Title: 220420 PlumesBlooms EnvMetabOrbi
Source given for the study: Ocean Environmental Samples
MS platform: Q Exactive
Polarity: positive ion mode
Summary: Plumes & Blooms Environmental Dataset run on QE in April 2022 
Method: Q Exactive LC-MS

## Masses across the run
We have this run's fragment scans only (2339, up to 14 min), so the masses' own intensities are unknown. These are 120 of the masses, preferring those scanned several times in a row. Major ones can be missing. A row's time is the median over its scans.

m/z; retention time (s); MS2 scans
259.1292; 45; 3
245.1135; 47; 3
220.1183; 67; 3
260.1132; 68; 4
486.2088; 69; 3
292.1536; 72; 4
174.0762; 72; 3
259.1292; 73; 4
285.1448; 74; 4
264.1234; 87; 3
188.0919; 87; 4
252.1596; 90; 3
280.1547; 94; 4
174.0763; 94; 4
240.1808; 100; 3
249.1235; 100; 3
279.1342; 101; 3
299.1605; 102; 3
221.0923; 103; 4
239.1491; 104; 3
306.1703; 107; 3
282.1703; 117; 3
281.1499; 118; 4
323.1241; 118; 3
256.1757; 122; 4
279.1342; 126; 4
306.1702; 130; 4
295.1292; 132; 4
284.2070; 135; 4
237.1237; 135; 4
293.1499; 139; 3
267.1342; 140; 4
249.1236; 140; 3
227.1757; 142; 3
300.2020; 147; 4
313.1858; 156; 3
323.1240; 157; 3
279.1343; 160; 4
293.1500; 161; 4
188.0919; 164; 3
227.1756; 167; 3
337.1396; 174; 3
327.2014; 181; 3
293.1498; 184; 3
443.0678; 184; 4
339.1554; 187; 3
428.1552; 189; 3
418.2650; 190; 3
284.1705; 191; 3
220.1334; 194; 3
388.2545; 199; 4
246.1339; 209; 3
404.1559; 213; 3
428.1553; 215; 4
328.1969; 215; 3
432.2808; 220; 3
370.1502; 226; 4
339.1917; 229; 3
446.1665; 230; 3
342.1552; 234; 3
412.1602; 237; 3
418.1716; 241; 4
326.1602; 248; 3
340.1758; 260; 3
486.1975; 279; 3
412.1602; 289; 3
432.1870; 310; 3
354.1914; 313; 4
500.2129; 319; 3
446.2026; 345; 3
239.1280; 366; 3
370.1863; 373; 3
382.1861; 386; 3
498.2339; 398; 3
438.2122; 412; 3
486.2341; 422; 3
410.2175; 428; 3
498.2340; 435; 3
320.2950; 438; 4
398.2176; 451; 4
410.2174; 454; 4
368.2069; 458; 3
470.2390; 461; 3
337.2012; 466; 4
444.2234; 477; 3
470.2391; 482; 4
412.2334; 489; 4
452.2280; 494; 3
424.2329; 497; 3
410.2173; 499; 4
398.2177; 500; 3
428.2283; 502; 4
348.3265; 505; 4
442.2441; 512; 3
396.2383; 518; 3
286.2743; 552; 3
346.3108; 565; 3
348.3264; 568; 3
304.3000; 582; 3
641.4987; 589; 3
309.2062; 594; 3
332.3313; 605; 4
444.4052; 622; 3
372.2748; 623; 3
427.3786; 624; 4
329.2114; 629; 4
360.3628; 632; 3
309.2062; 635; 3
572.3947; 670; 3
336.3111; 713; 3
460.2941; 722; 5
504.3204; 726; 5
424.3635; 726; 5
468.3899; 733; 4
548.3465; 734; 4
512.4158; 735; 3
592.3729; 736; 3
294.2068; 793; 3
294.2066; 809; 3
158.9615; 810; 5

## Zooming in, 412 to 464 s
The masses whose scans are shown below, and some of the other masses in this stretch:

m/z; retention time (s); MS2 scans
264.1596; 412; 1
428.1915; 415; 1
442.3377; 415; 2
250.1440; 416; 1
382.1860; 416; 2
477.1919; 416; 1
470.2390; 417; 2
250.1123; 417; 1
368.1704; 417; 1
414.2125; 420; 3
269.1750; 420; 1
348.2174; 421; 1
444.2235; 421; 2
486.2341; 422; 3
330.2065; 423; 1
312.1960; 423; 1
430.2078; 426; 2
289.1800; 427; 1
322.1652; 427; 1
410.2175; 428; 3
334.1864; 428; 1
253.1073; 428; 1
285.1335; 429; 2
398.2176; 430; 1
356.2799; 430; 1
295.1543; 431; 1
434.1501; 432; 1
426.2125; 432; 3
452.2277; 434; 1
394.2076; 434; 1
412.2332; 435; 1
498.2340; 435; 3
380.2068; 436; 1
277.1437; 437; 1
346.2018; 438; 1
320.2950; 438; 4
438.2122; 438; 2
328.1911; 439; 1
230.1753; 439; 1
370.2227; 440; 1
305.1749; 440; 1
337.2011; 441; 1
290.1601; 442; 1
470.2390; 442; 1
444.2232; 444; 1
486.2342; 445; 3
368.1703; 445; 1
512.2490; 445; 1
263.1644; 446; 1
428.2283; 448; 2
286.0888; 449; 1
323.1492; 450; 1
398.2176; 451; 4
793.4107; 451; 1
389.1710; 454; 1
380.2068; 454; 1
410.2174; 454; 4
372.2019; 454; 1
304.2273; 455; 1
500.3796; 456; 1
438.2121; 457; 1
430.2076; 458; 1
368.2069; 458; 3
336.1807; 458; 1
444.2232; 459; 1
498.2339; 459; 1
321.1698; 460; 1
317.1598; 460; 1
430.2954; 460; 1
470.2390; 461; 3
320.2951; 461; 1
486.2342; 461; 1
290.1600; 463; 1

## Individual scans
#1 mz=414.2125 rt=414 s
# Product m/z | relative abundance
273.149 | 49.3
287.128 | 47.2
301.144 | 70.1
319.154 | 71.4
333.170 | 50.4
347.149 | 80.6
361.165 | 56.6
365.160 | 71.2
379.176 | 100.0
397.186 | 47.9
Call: Ion C20H32NO8+, likely [M+NH4]+ of C20H28O8; structure open.
Peak formulas, by exact mass: 273.149 C17H21O3+ | 287.128 C17H19O4+ | 301.144 C18H21O4+ | 319.154 C18H23O5+ | 333.170 C19H25O5+ | 347.149 C19H23O6+ | 361.165 C20H25O6+ loss of 2 H2O + NH3 | 365.160 C19H25O7+ | 379.176 C20H27O7+ loss of H2O + NH3 | 397.186 C20H29O8+ loss of NH3

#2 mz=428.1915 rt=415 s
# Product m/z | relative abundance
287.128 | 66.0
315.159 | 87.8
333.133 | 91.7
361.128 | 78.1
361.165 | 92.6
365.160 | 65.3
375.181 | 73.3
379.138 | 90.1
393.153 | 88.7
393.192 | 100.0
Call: Ion C20H30NO9+, likely [M+NH4]+ of C20H26O9; structure open.
Peak formulas, by exact mass: 287.128 C17H19O4+ | 315.159 C19H23O4+ | 333.133 C18H21O6+ | 361.128 C19H21O7+ | 365.160 C19H25O7+ loss of CH5NO2 | 379.138 C19H23O8+

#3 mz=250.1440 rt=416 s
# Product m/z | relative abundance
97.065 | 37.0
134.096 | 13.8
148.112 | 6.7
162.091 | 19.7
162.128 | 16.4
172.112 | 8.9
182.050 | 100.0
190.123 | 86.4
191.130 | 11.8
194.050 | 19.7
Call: Precursor loses C2H4O2 to 190.123. Low-mass fragments fit 172.112 C12H14N+, 162.128 C11H16N+, 148.112 C10H14N+, 134.096 C9H12N+, 97.065 C6H9O+.

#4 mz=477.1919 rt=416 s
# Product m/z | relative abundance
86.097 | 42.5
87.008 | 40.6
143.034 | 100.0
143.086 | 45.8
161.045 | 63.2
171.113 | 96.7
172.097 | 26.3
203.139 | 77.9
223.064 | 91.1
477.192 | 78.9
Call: Tentative composition C22H35Cl2N2O5+.
Peak formulas, by exact mass: 86.097 C5H12N+ | 87.008 C3H3O3+ | 143.034 C6H7O4+ | 143.086 C11H11+ | 161.045 C6H9O5+ | 171.113 C8H15N2O2+ | 172.097 C8H14NO3+ | 203.139 C9H19N2O3+ | 223.064 C11H12ClN2O+ | 477.192 precursor

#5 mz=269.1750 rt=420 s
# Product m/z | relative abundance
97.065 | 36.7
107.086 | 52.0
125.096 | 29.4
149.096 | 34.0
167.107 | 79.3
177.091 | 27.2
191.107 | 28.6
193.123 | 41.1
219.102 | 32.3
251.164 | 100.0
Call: Composition C15H25O4+; not identified further.
Peak formulas, by exact mass: 97.065 C6H9O+ | 107.086 C8H11+ | 125.096 C8H13O+ | 149.096 C10H13O+ | 167.107 C10H15O2+ | 191.107 C12H15O2+ | 193.123 C12H17O2+ loss of C3H8O2 | 251.164 C15H23O3+ loss of H2O

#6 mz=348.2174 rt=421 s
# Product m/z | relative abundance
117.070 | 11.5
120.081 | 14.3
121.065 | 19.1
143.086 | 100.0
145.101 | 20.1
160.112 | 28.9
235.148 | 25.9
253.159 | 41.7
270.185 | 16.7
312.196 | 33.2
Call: Composition C20H30NO4+; not identified further.
Peak formulas, by exact mass: 117.070 C9H9+ | 120.081 C8H10N+ | 121.065 C8H9O+ | 143.086 C11H11+ | 145.101 C11H13+ | 160.112 C11H14N+ | 235.148 C18H19+ | 253.159 C18H21O+ | 270.185 C18H24NO+ loss of C2H6O3 | 312.196 C20H26NO2+ loss of 2 H2O

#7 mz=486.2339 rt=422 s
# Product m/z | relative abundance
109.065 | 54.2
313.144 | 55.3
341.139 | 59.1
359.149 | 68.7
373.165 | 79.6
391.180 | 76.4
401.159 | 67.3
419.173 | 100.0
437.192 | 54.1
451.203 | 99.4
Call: Composition C23H36NO10+; not identified further.

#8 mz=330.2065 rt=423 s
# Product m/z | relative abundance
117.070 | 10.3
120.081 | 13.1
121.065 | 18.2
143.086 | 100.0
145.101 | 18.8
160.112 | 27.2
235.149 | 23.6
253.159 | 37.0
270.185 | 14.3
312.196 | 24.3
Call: Composition C20H28NO3+; not identified further.
Peak formulas, by exact mass: 117.070 C9H9+ | 120.081 C8H10N+ | 121.065 C8H9O+ | 143.086 C11H11+ | 145.101 C11H13+ | 160.112 C11H14N+ | 253.159 C18H21O+ loss of C2H7NO2 | 270.185 C18H24NO+ loss of C2H4O2 | 312.196 C20H26NO2+ loss of H2O

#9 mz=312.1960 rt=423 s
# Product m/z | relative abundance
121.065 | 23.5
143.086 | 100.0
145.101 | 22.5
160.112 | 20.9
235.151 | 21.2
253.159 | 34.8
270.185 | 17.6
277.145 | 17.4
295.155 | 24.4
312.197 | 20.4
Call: Composition C20H26NO2+; not identified further. This ion alone may not settle the call.
Peak formulas, by exact mass: 121.065 C8H9O+ | 143.086 C11H11+ | 145.101 C11H13+ | 160.112 C11H14N+ | 253.159 C18H21O+ loss of C2H5NO | 270.185 C18H24NO+ loss of C2H2O | 312.197 precursor

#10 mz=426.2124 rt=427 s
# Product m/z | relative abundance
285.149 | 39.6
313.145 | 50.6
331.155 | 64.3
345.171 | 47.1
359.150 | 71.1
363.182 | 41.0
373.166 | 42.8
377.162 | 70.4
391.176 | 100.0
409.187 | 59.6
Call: Ion C21H32NO8+, likely [M+NH4]+ of C21H28O8; structure open.
Peak formulas, by exact mass: 285.149 C18H21O3+ | 313.145 C19H21O4+ | 331.155 C19H23O5+ | 345.171 C20H25O5+ | 359.150 C20H23O6+ | 373.166 C21H25O6+ loss of 2 H2O + NH3 | 391.176 C21H27O7+ loss of H2O + NH3 | 409.187 C21H29O8+ loss of NH3

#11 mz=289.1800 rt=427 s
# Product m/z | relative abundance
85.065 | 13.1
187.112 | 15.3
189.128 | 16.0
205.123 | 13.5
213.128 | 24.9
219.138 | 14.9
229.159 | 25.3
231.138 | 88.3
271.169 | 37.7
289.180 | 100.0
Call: Composition C18H25O3+; not identified further.
Peak formulas, by exact mass: 85.065 C5H9O+ | 187.112 C13H15O+ | 189.128 C13H17O+ | 205.123 C13H17O2+ loss of C5H8O | 213.128 C15H17O+ loss of C3H8O2 | 219.138 C14H19O2+ loss of C4H6O | 229.159 C16H21O+ loss of C2H4O2 | 231.138 C15H19O2+ loss of C3H6O | 271.169 C18H23O2+ loss of H2O | 289.180 precursor

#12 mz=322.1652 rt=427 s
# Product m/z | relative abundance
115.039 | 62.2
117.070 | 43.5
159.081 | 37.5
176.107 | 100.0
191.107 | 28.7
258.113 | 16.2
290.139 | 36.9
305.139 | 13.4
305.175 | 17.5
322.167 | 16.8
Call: Composition C17H24NO5+; not identified further.
Peak formulas, by exact mass: 115.039 C5H7O3+ | 117.070 C9H9+ | 159.081 C11H11O+ | 176.107 C11H14NO+ | 191.107 C12H15O2+ | 258.113 C15H16NO3+ | 290.139 C16H20NO4+ loss of CH4O | 305.139 C17H21O5+ loss of NH3 | 322.167 precursor

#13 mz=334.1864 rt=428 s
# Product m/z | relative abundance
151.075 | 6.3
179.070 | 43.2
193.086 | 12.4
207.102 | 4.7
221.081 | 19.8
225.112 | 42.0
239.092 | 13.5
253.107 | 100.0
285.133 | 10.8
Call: Ion C15H28NO7+, likely [M+NH4]+ of C15H24O7; structure open.
Peak formulas, by exact mass: 151.075 C9H11O2+ | 179.070 C10H11O3+ | 207.102 C12H15O3+ | 221.081 C12H13O4+ | 225.112 C12H17O4+ | 239.092 C12H15O5+ | 253.107 C13H17O5+ | 285.133 C14H21O6+

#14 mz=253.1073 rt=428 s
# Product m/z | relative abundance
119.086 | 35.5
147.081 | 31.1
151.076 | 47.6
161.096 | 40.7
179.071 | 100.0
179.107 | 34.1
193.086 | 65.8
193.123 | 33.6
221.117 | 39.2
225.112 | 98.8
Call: Composition C13H17O5+; not identified further.
Peak formulas, by exact mass: 119.086 C9H11+ | 147.081 C10H11O+ | 151.076 C9H11O2+ | 161.096 C11H13O+ loss of C2H4O4 | 179.071 C10H11O3+ loss of C3H6O2 | 179.107 C11H15O2+ loss of C2H2O3 | 193.086 C11H13O3+ loss of C2H4O2 | 225.112 C12H17O4+ loss of CO

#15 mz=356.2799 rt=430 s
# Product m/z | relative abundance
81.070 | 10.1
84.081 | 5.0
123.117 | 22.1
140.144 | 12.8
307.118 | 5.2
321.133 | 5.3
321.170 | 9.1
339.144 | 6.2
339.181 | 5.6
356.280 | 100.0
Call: Tentative composition C20H38NO4+. A better scan would help confirm this.

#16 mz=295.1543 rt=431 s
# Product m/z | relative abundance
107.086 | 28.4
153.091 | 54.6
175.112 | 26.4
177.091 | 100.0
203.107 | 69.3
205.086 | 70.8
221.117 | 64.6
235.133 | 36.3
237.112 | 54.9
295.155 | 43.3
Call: Composition C16H23O5+; not identified further.
Peak formulas, by exact mass: 107.086 C8H11+ | 153.091 C9H13O2+ | 175.112 C12H15O+ | 177.091 C11H13O2+ | 203.107 C13H15O2+ loss of C3H8O3 | 205.086 C12H13O3+ loss of C4H10O2 | 221.117 C13H17O3+ loss of C3H6O2 | 235.133 C14H19O3+ loss of C2H4O2 | 237.112 C13H17O4+ loss of C3H6O | 295.155 precursor

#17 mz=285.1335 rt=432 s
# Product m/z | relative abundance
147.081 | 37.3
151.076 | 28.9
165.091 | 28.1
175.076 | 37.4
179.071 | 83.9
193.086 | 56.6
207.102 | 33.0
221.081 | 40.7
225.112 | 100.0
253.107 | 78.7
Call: Ion C14H21O6+, likely [M+H]+ of C14H20O6; structure open.
Peak formulas, by exact mass: 147.081 C10H11O+ | 151.076 C9H11O2+ | 165.091 C10H13O2+ | 175.076 C11H11O2+ | 179.071 C10H11O3+ | 193.086 C11H13O3+ loss of C3H8O3 | 207.102 C12H15O3+ loss of C2H6O3 | 221.081 C12H13O4+ | 225.112 C12H17O4+ loss of C2H4O2 | 253.107 C13H17O5+ loss of CH4O

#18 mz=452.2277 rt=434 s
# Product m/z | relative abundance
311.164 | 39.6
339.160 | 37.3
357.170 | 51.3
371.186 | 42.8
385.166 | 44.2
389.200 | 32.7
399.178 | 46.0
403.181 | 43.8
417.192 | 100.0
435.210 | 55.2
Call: Ion C23H34NO8+, likely [M+NH4]+ of C23H30O8; structure open.
Peak formulas, by exact mass: 311.164 C20H23O3+ | 339.160 C21H23O4+ | 357.170 C21H25O5+ | 371.186 C22H27O5+ | 385.166 C22H25O6+ | 417.192 C23H29O7+ loss of H2O + NH3

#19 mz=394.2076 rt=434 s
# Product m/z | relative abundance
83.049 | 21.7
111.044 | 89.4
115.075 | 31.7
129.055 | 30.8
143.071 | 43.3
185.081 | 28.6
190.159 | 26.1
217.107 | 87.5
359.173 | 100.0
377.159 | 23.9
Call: Composition C17H32NO9+; not identified further.
Peak formulas, by exact mass: 83.049 C5H7O+ | 111.044 C6H7O2+ | 115.075 C6H11O2+ | 129.055 C6H9O3+ | 143.071 C7H11O3+ | 185.081 C9H13O4+ | 190.159 C13H20N+ | 217.107 C10H17O5+

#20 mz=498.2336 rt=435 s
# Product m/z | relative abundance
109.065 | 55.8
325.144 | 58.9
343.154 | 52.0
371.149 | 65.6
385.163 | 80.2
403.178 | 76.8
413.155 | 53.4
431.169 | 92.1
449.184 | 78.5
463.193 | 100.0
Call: Ion C24H36NO10+, likely [M+NH4]+ of C24H32O10; structure open.
Peak formulas, by exact mass: 109.065 C7H9O+ | 371.149 C21H23O6+

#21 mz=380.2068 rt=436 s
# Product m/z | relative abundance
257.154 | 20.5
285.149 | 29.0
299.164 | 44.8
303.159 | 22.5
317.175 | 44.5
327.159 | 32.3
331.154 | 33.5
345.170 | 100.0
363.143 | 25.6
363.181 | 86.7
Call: Ion C20H30NO6+, likely [M+NH4]+ of C20H26O6; structure open.
Peak formulas, by exact mass: 257.154 C17H21O2+ | 285.149 C18H21O3+ | 299.164 C19H23O3+ | 303.159 C18H23O4+ loss of C2H7NO2 | 317.175 C19H25O4+ loss of CH5NO2 | 327.159 C20H23O4+ loss of 2 H2O + NH3 | 331.154 C19H23O5+ | 345.170 C20H25O5+ loss of H2O + NH3 | 363.181 C20H27O6+ loss of NH3

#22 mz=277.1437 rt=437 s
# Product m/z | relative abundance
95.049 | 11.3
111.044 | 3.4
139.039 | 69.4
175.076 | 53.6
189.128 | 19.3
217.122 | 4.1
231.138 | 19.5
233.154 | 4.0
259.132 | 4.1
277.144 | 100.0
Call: Composition C16H21O4+; not identified further.
Peak formulas, by exact mass: 95.049 C6H7O+ | 111.044 C6H7O2+ | 139.039 C7H7O3+ | 175.076 C11H11O2+ | 189.128 C13H17O+ loss of C3H4O3 | 217.122 C14H17O2+ loss of C2H4O2 | 231.138 C15H19O2+ loss of CH2O2 | 233.154 C15H21O2+ loss of CO2 | 259.132 C16H19O3+ loss of H2O | 277.144 precursor

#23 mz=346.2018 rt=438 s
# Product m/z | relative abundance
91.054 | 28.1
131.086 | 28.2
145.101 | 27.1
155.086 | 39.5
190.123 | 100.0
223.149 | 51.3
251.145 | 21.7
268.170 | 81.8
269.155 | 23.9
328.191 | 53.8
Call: Composition C20H28NO4+; not identified further.
Peak formulas, by exact mass: 91.054 C7H7+ | 131.086 C10H11+ | 145.101 C11H13+ | 155.086 C12H11+ | 190.123 C12H16NO+ | 223.149 C17H19+ | 268.170 C18H22NO+ loss of C2H6O3 | 269.155 C18H21O2+ loss of C2H7NO2 | 328.191 C20H26NO3+ loss of H2O

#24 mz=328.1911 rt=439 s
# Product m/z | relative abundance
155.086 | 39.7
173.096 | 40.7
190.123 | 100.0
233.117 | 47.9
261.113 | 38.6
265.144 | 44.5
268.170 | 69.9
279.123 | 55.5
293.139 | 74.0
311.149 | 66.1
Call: Tentative composition C20H26NO3+.
Peak formulas, by exact mass: 155.086 C12H11+ | 173.096 C12H13O+ | 190.123 C12H16NO+ | 233.117 C14H17O3+ loss of C6H9N | 268.170 C18H22NO+ loss of C2H4O2

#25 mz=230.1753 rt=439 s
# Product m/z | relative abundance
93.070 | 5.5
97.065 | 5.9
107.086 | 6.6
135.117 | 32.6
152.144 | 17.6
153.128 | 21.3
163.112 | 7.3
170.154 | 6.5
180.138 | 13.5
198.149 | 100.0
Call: Ion C12H24NO3+, likely [M+H]+ of C12H23NO3; structure open. Class: Fatty Acyls.
Peak formulas, by exact mass: 93.070 C7H9+ | 97.065 C6H9O+ | 107.086 C8H11+ | 135.117 C10H15+ | 152.144 C10H18N+ loss of C2H6O3 | 153.128 C10H17O+ loss of C2H7NO2 | 163.112 C11H15O+ | 170.154 C10H20NO+ loss of C2H4O2 | 180.138 C11H18NO+ | 198.149 C11H20NO2+ loss of CH4O

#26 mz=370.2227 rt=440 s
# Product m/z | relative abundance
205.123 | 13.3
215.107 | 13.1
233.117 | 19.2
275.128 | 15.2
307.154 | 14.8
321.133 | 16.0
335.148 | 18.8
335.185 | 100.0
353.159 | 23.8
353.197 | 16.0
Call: Ion C19H32NO6+, likely [M+NH4]+ of C19H28O6; structure open.
Peak formulas, by exact mass: 205.123 C13H17O2+ | 275.128 C16H19O4+ | 307.154 C17H23O5+ | 335.185 C19H27O5+ loss of H2O + NH3 | 353.197 C19H29O6+ loss of NH3

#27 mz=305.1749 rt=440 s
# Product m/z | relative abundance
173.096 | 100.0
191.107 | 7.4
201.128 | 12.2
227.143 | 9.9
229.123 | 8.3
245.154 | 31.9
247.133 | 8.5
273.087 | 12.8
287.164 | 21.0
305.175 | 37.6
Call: Composition C18H25O4+; not identified further.
Peak formulas, by exact mass: 173.096 C12H13O+ | 191.107 C12H15O2+ | 201.128 C14H17O+ | 227.143 C16H19O+ loss of C2H6O3 | 229.123 C15H17O2+ loss of C3H8O2 | 245.154 C16H21O2+ loss of C2H4O2 | 247.133 C15H19O3+ loss of C3H6O | 287.164 C18H23O3+ loss of H2O | 305.175 precursor

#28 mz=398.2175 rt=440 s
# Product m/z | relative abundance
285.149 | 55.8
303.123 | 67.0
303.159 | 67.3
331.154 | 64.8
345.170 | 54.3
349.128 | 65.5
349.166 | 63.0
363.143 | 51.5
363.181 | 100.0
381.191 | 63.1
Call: Ion C20H32NO7+, likely [M+NH4]+ of C20H28O7; structure open.
Peak formulas, by exact mass: 285.149 C18H21O3+ | 303.123 C17H19O5+ | 303.159 C18H23O4+ | 331.154 C19H23O5+ | 345.170 C20H25O5+ loss of 2 H2O + NH3 | 349.166 C19H25O6+ | 363.181 C20H27O6+ loss of H2O + NH3 | 381.191 C20H29O7+ loss of NH3

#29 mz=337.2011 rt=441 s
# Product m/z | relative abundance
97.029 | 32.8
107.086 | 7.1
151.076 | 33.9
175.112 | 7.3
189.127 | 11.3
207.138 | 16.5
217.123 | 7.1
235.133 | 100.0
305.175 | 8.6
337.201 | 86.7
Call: Composition C19H29O5+; not identified further.
Peak formulas, by exact mass: 97.029 C5H5O2+ | 107.086 C8H11+ | 151.076 C9H11O2+ | 175.112 C12H15O+ | 189.127 C13H17O+ | 207.138 C13H19O2+ | 217.123 C14H17O2+ | 235.133 C14H19O3+ | 305.175 C18H25O4+ loss of CH4O | 337.201 precursor

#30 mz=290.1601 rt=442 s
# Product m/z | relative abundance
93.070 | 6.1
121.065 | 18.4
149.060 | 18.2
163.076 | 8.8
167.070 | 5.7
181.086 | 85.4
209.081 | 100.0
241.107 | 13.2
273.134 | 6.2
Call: Ion C13H24NO6+, likely [M+NH4]+ of C13H20O6; structure open.
Candidates for C13H20O6 [M+NH4]+, with the chance of each: trimethyl hept-4-ene-1,1,7-tricarboxylate, COC(=O)CCC=CCCC(C(=O)OC)C(=O)OC: 11% | C=C(C(=O)OC)C(CCCCC(=O)OC)C(=O)OC (in silico): 3% | none of these: 86%
Peak formulas, by exact mass: 93.070 C7H9+ | 121.065 C8H9O+ | 149.060 C9H9O2+ | 163.076 C10H11O2+ | 181.086 C10H13O3+ | 209.081 C11H13O4+ | 241.107 C12H17O5+ | 273.134 C13H21O6+ loss of NH3

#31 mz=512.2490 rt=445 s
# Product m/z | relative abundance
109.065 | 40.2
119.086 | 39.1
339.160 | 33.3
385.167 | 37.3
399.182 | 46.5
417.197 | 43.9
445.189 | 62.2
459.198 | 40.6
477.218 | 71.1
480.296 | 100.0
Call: Ion C25H38NO10+, likely [M+NH4]+ of C25H34O10; structure open.
Peak formulas, by exact mass: 109.065 C7H9O+ | 119.086 C9H11+

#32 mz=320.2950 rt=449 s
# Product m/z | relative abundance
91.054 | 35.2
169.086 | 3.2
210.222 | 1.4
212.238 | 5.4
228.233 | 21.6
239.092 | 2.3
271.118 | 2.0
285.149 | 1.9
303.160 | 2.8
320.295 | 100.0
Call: Ion C21H38NO+, likely [M]+ of C21H38NO; structure open. A better scan would help confirm this.
Peak formulas, by exact mass: 91.054 C7H7+ | 210.222 C14H28N+ | 212.238 C14H30N+ | 228.233 C14H30NO+ loss of C7H8 | 320.295 precursor

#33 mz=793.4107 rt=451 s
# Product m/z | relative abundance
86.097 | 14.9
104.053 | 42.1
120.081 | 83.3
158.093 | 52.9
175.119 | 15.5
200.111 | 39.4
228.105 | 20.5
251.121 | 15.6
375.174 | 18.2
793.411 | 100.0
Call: Low-mass fragments fit 158.093 C6H12N3O2+, 120.081 C8H10N+, 86.097 C5H12N+. Commonly read as 120.081 (phenylalanine immonium), 86.097 (leucine or isoleucine immonium), though other structures fit.

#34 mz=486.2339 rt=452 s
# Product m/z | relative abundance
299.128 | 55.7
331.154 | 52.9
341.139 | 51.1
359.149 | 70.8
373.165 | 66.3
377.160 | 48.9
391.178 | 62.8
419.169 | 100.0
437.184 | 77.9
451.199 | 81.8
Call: Ion C23H36NO10+, likely [M+NH4]+ of C23H32O10; structure open.
Peak formulas, by exact mass: 341.139 C20H21O5+ | 359.149 C20H23O6+ | 373.165 C21H25O6+ | 377.160 C20H25O7+ | 419.169 C22H27O8+

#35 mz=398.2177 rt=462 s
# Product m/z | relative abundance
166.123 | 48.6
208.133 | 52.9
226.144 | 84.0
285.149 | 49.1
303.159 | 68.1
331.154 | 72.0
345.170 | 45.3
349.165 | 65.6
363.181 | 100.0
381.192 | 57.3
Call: Composition C20H32NO7+; not identified further.
Peak formulas, by exact mass: 166.123 C10H16NO+ | 208.133 C12H18NO2+ | 226.144 C12H20NO3+ | 285.149 C18H21O3+ | 303.159 C18H23O4+ | 331.154 C19H23O5+ | 345.170 C20H25O5+ loss of 2 H2O + NH3 | 349.165 C19H25O6+ | 363.181 C20H27O6+ loss of H2O + NH3 | 381.192 C20H29O7+ loss of NH3

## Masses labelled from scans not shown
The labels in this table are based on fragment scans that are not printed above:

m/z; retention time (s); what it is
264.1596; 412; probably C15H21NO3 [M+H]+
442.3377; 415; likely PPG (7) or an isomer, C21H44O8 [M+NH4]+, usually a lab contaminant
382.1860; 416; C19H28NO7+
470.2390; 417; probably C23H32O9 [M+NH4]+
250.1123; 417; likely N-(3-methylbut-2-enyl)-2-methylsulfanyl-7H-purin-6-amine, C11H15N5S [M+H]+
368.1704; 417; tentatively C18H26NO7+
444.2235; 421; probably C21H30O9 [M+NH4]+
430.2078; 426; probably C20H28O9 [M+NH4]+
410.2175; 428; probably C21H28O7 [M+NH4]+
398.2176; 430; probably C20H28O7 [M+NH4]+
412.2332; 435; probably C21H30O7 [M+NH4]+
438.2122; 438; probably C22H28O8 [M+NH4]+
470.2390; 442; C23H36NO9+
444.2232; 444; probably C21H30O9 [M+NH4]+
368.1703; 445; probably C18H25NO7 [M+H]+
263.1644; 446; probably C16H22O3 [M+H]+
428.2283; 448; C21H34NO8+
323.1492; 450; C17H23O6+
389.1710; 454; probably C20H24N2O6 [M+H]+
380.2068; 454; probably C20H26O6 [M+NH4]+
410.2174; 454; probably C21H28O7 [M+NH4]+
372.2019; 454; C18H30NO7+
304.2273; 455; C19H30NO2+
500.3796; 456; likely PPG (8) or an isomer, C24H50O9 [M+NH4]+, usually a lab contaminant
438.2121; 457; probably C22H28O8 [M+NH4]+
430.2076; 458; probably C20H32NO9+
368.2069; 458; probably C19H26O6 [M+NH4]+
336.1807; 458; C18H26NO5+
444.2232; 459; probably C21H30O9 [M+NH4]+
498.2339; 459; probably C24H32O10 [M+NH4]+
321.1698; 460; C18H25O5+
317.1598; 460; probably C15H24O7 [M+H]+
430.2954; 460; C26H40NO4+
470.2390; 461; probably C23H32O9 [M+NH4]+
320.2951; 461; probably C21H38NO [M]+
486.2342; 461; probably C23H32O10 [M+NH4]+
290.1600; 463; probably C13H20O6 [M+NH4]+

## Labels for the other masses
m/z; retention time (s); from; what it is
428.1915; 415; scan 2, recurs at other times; probably C20H26O9 [M+NH4]+ (perhaps background, or a peak's tail)
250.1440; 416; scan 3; no label
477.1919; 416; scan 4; tentatively C22H35Cl2N2O5+
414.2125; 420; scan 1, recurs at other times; probably C20H28O8 [M+NH4]+ (perhaps background, or a peak's tail)
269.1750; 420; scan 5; C15H25O4+
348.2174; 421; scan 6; C20H30NO4+
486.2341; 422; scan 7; probably C23H36NO10+
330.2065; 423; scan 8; C20H28NO3+
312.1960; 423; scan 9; probably C20H26NO2+
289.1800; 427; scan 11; C18H25O3+
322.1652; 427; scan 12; C17H24NO5+
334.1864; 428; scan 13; probably C15H24O7 [M+NH4]+
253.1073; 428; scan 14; C13H17O5+
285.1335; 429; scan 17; probably C14H20O6 [M+H]+
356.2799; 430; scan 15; tentatively C20H38NO4+
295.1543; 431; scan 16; C16H23O5+
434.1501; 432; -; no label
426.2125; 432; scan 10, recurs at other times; probably C21H28O8 [M+NH4]+ (perhaps background, or a peak's tail)
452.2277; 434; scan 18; probably C23H30O8 [M+NH4]+
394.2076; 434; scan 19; C17H32NO9+
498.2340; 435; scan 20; probably C24H32O10 [M+NH4]+
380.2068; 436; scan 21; probably C20H26O6 [M+NH4]+
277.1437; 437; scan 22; C16H21O4+
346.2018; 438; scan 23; C20H28NO4+
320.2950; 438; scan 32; probably C21H38NO [M]+
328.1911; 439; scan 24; tentatively C20H26NO3+
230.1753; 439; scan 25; probably C12H23NO3 [M+H]+
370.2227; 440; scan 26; probably C19H28O6 [M+NH4]+
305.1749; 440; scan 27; C18H25O4+
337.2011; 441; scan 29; C19H29O5+
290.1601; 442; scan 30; probably C13H20O6 [M+NH4]+
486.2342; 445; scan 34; probably C23H32O10 [M+NH4]+
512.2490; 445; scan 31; probably C25H34O10 [M+NH4]+
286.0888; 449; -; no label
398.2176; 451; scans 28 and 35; probably C20H28O7 [M+NH4]+
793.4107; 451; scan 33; no label